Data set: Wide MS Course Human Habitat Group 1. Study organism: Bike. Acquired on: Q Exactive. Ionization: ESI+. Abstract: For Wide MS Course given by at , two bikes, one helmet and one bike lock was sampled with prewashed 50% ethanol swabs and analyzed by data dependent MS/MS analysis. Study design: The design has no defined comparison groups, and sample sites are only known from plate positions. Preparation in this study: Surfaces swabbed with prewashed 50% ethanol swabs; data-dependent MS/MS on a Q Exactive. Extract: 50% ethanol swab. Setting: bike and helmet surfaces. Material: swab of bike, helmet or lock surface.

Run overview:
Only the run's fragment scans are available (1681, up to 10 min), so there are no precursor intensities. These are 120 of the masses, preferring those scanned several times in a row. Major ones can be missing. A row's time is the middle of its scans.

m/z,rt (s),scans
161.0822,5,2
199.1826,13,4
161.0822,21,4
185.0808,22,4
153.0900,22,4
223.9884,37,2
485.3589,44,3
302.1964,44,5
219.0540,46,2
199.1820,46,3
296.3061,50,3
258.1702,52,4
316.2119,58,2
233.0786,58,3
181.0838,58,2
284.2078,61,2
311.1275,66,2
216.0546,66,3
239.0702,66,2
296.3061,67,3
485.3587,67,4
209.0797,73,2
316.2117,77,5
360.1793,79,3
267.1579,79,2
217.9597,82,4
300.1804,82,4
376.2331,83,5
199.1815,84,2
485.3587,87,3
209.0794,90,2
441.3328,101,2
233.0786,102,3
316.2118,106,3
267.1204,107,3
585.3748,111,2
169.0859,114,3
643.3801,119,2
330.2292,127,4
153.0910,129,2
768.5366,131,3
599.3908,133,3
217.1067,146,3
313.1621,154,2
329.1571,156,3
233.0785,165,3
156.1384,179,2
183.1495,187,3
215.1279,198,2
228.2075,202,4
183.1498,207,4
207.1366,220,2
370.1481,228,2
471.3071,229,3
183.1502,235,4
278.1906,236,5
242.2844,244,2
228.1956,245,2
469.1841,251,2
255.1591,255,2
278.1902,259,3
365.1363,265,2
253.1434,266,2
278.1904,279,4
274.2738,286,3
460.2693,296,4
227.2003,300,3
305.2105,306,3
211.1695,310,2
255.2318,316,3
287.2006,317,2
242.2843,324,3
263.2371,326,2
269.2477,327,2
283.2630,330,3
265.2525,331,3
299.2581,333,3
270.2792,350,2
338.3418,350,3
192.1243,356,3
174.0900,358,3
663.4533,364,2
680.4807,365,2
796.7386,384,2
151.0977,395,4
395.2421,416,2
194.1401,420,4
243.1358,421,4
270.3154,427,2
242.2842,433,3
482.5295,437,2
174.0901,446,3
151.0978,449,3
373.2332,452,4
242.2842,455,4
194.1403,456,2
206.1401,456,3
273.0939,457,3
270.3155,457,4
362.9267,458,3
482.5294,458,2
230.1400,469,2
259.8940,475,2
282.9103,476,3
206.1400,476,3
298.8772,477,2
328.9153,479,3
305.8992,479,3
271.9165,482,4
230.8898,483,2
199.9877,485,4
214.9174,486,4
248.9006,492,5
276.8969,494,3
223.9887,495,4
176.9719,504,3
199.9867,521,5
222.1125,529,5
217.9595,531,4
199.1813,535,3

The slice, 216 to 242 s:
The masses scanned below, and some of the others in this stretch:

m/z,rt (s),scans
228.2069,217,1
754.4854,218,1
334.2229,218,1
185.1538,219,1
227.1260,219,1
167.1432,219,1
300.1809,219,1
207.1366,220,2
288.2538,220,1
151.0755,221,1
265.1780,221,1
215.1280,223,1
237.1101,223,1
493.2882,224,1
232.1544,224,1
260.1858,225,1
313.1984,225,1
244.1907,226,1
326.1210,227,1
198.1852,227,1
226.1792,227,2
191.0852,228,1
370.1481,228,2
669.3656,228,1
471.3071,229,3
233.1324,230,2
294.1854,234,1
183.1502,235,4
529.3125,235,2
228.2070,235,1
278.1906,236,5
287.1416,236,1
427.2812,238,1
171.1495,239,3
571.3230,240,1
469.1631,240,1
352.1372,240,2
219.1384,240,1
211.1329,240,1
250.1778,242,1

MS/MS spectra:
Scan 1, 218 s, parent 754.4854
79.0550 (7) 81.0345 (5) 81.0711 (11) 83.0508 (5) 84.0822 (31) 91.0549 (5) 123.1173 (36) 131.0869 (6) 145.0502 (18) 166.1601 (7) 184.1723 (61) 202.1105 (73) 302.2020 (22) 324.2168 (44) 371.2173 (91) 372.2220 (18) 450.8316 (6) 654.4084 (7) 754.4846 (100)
Fragments with one fitting formula: 166.1601 C11H20N+, 145.0502 C6H9O4+, 123.1173 C9H15+, 91.0549 C7H7+, 79.0550 C6H7+.

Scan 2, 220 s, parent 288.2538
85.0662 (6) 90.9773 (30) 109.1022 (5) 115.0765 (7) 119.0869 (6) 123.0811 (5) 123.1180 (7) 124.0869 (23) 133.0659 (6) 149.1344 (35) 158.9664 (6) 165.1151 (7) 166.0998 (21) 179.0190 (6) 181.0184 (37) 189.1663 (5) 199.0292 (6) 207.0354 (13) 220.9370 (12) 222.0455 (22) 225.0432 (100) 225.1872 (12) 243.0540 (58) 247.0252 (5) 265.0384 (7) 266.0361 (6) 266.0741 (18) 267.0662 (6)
Ion formula probably C16H34NO3+. The call may need more than this one scan. Much of the strong signal is not assigned to this ion.

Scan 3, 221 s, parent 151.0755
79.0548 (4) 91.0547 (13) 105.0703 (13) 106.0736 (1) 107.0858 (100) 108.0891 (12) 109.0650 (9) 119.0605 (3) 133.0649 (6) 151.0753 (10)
C9H11O2+; most likely C9H10O2 as [M+H]+. No structure assigned. Confidence 0.99. Likely class: Benzene and substituted derivatives.
Ranked candidates for C9H10O2 [M+H]+: 3,4-Dimethylbenzoic acid, Cc1ccc(C(=O)O)cc1C (0.23); Hydrocinnamic acid, O=C(O)CCc1ccccc1 (0.09); 3,5-dimethylbenzoic acid, Cc1cc(C)cc(C(=O)O)c1 (0.08); 2,3-dimethylbenzoic acid, Cc1cccc(C(=O)O)c1C (0.07); 2,4-dimethylbenzoic acid, Cc1ccc(C(=O)O)c(C)c1 (0.05); something else (0.48)
Peaks: 151.0753 precursor; 133.0649 C9H9O+ loss of H2O; 109.0650 C7H9O+ loss of C2H2O; 107.0858 C8H11+ loss of CO2; 105.0703 C8H9+ loss of CH2O2; 91.0547 C7H7+ loss of C2H4O2

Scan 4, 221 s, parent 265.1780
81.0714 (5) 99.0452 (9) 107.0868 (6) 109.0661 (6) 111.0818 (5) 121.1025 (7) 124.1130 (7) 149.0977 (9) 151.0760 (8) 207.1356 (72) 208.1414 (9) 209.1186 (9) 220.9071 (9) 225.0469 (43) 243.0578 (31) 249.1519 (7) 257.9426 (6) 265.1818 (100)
Not annotated.

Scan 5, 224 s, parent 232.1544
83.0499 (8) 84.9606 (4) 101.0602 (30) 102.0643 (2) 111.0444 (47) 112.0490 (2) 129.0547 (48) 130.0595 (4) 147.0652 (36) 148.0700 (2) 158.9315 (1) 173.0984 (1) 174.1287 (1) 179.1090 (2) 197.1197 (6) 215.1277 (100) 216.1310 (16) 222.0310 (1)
Composition C11H22NO4+; not identified further. Confidence 1.00.
Peaks: 215.1277 C11H19O4+ loss of NH3; 147.0652 C6H11O4+ loss of C5H11N; 129.0547 C6H9O3+ loss of C5H13NO; 111.0444 C6H7O2+; 101.0602 C5H9O2+ loss of C6H13NO2; 83.0499 C5H7O+ loss of C6H15NO3

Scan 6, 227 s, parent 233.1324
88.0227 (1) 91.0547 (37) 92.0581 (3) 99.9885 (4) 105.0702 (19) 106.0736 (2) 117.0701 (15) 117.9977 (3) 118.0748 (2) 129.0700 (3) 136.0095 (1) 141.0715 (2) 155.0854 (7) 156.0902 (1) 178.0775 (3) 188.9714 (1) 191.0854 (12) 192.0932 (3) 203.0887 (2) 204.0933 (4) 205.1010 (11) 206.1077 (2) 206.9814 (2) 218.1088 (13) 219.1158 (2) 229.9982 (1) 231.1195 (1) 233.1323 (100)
Composition C18H17+; not identified further. Confidence 1.00.
Peaks: 233.1323 precursor; 218.1088 C17H14+•; 205.1010 C16H13+ loss of C2H4; 204.0933 C16H12+•; 191.0854 C15H11+ loss of C3H6; 155.0854 C12H11+ loss of C6H6; 129.0700 C10H9+ loss of C8H8; 117.0701 C9H9+ loss of C9H8; 105.0702 C8H9+ loss of C10H8; 91.0547 C7H7+ loss of C11H10

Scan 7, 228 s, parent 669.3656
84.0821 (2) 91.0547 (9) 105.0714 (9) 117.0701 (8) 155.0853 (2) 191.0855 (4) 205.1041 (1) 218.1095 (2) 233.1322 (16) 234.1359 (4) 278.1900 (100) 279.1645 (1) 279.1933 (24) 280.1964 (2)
Composition C42H50N2NaO4+; not identified further. Confidence 0.91.
Ranked candidates for C21H25NO2 [2M+Na]+: CN(C)CCCC1(OC=O)c2ccccc2CCc2ccccc21 (in silico) (0.15); something else (0.85)
Peaks: 278.1900 C20H24N+; 233.1322 C18H17+; 117.0701 C9H9+; 91.0547 C7H7+

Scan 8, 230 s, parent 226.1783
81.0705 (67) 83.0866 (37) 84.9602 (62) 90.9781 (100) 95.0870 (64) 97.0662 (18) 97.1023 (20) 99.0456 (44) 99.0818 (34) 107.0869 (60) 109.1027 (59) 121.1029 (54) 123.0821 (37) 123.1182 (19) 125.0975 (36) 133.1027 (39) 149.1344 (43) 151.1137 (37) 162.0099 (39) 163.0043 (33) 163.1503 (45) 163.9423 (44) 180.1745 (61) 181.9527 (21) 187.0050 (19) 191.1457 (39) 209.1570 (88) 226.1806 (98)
No annotation.

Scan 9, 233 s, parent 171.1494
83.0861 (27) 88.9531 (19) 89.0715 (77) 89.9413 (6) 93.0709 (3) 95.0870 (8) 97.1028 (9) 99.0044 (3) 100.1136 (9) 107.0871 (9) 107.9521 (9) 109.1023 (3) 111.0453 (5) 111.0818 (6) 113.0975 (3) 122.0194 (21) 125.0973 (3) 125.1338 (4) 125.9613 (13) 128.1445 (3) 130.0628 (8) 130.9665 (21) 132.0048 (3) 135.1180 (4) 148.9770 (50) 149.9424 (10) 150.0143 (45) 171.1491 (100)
C9H19N2O+; most likely C9H18N2O as [M+H]+. No structure assigned.

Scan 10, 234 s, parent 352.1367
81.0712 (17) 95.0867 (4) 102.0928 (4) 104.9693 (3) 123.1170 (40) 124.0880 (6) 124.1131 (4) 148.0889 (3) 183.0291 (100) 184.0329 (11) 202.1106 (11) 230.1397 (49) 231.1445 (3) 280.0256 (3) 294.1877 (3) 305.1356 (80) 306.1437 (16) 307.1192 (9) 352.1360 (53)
Fragments with one fitting formula: 123.1170 C9H15+. Ranked ion formulas (unconfirmed): C15H23NNaO7+ 0.41.

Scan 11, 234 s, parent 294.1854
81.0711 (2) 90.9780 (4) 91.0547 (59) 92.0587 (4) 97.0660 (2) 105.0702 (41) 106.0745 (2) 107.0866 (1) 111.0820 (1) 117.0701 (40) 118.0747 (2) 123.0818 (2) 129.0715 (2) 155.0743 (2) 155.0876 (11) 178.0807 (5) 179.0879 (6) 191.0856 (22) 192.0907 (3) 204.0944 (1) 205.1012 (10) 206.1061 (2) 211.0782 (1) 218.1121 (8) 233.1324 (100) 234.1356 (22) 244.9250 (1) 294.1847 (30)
Composition C20H24NO+; not identified further. Confidence 1.00. Likely class: Dibenzocycloheptenes.
Peaks: 294.1847 precursor; 233.1324 C18H17+ loss of C2H7NO; 205.1012 C16H13+ loss of C4H11NO; 191.0856 C15H11+ loss of C5H13NO; 117.0701 C9H9+ loss of C11H15NO; 105.0702 C8H9+ loss of C12H15NO; 91.0547 C7H7+

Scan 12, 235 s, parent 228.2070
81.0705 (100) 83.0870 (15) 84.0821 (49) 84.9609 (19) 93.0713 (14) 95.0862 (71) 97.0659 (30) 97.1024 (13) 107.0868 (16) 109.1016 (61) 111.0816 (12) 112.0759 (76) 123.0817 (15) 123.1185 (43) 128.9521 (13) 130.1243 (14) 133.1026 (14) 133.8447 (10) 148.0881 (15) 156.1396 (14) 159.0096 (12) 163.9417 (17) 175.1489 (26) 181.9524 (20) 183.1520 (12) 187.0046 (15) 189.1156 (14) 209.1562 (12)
Ion formula probably C12H26N3O+. The call may need more than this one scan. Confidence 0.71.
Peaks: 156.1396 C9H18NO+ loss of C3H8N2; 123.0817 C8H11O+; 112.0759 C6H10NO+ loss of C6H16N2; 111.0816 C7H11O+ loss of C5H15N3; 109.1016 C8H13+ loss of C4H13N3O; 107.0868 C8H11+; 97.1024 C7H13+ loss of C5H13N3O; 97.0659 C6H9O+ loss of C6H17N3; 95.0862 C7H11+ loss of C5H15N3O; 81.0705 C6H9+ loss of C6H17N3O

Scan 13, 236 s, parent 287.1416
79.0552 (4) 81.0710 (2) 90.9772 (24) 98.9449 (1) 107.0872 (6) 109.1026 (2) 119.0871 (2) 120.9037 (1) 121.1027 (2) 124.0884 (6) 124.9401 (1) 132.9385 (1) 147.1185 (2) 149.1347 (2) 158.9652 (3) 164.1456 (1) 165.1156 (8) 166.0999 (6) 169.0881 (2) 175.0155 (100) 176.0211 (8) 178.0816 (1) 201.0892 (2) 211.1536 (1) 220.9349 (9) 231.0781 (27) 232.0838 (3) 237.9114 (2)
Ion formula probably C14H24O4P+. Confidence 0.64.
Ranked candidates for C14H23O4P [M+H]+: dibutyl phenyl phosphate, CCCCOP(=O)(OCCCC)Oc1ccccc1 (0.38); something else (0.62)
Peaks: 231.0781 C10H16O4P+ loss of C4H8; 175.0155 C6H8O4P+ loss of C8H16; 79.0552 C6H7+

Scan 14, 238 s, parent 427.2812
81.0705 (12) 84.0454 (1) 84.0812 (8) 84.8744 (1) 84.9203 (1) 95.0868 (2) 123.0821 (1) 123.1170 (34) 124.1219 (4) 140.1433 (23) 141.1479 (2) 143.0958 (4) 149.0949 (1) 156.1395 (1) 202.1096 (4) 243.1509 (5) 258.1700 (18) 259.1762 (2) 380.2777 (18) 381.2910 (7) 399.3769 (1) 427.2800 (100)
Ion formula probably C22H39N2O6+. Confidence 0.68.
Peaks: 427.2800 precursor; 258.1700 C13H24NO4+ loss of C9H15NO2; 140.1433 C9H18N+; 123.1170 C9H15+; 84.0812 C5H10N+; 84.0454 C4H6NO+; 81.0705 C6H9+

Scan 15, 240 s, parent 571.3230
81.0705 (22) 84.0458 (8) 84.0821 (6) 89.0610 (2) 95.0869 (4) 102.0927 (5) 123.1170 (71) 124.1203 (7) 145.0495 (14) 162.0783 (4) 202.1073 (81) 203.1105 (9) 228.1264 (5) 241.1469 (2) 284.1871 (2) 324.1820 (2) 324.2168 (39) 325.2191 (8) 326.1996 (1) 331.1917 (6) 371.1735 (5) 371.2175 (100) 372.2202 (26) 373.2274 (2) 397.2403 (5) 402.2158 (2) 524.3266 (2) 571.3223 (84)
Fragments with one fitting formula: 123.1170 C9H15+, 81.0705 C6H9+.

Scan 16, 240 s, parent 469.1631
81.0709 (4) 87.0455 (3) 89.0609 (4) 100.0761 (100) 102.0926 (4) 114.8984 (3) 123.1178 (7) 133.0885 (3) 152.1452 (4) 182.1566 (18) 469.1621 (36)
Fragments with one fitting formula: 123.1178 C9H15+, 100.0761 C5H10NO+.

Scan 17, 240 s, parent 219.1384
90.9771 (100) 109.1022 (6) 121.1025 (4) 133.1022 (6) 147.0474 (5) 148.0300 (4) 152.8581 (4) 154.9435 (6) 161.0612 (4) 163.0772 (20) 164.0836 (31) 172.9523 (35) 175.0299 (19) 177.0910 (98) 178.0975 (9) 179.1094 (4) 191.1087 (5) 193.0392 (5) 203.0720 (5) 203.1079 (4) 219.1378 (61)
Ion formula probably C14H19O2+. This scan alone may not settle the call.

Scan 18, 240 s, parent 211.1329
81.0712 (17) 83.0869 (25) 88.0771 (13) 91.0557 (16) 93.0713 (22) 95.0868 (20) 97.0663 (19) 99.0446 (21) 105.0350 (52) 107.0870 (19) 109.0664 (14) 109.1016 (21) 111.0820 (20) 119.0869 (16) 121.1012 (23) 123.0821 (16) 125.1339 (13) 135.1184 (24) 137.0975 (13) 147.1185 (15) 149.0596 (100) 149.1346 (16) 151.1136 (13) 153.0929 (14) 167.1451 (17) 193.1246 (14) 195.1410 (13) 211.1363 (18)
Composition C12H19O3+; not identified further.

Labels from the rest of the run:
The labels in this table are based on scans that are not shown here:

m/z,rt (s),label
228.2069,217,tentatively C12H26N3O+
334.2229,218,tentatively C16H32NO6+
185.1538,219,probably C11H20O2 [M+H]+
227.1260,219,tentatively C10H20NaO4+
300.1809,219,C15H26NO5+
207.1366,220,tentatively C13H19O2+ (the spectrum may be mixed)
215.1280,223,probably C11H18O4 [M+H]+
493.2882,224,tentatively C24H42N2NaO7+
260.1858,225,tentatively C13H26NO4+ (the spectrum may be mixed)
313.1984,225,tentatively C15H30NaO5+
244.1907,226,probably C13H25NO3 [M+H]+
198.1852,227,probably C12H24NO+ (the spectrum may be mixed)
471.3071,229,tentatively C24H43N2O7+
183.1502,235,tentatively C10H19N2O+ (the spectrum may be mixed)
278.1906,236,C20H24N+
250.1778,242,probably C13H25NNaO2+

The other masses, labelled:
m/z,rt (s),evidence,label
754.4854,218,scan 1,unknown
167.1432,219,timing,probably [M+H-H2O]+ of the molecule that gives 185.1538 (C11H20O2)
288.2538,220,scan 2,tentatively C16H34NO3+ (the spectrum may be mixed)
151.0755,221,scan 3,probably C9H10O2 [M+H]+
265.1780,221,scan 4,unknown
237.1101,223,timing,probably [M+Na]+ of the molecule that gives 215.1280 (C11H18O4)
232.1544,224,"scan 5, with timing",probably [M+NH4]+ of the molecule that gives 215.1280 (C11H18O4)
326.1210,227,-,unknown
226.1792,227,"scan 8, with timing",probably [M+H-H2O]+ of the molecule that gives 244.1907 (C13H25NO3)
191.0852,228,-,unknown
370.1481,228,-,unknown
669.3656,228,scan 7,C42H50N2NaO4+
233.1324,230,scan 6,C18H17+
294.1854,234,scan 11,C20H24NO+
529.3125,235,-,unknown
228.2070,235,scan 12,tentatively C12H26N3O+
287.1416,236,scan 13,tentatively C14H24O4P+
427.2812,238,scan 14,tentatively C22H39N2O6+
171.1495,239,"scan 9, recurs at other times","probably C9H18N2O [M+H]+ (perhaps background, or a peak's tail)"
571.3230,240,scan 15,unknown
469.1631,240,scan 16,unknown
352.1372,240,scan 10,unknown
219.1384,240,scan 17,tentatively C14H19O2+
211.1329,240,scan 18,probably C12H19O3+

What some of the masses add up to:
- At 219 s, 2 masses probably come from one molecule, C11H20O2: 185.1538 [M+H]+ and 167.1432 [M+H-H2O]+.
- At 223 s, 3 masses probably come from one molecule, C11H18O4: 215.1280 [M+H]+, 237.1101 [M+Na]+ and 232.1544 [M+NH4]+.
- At 226 s, 2 masses probably come from one molecule, C13H25NO3: 244.1907 [M+H]+ and 226.1792 [M+H-H2O]+.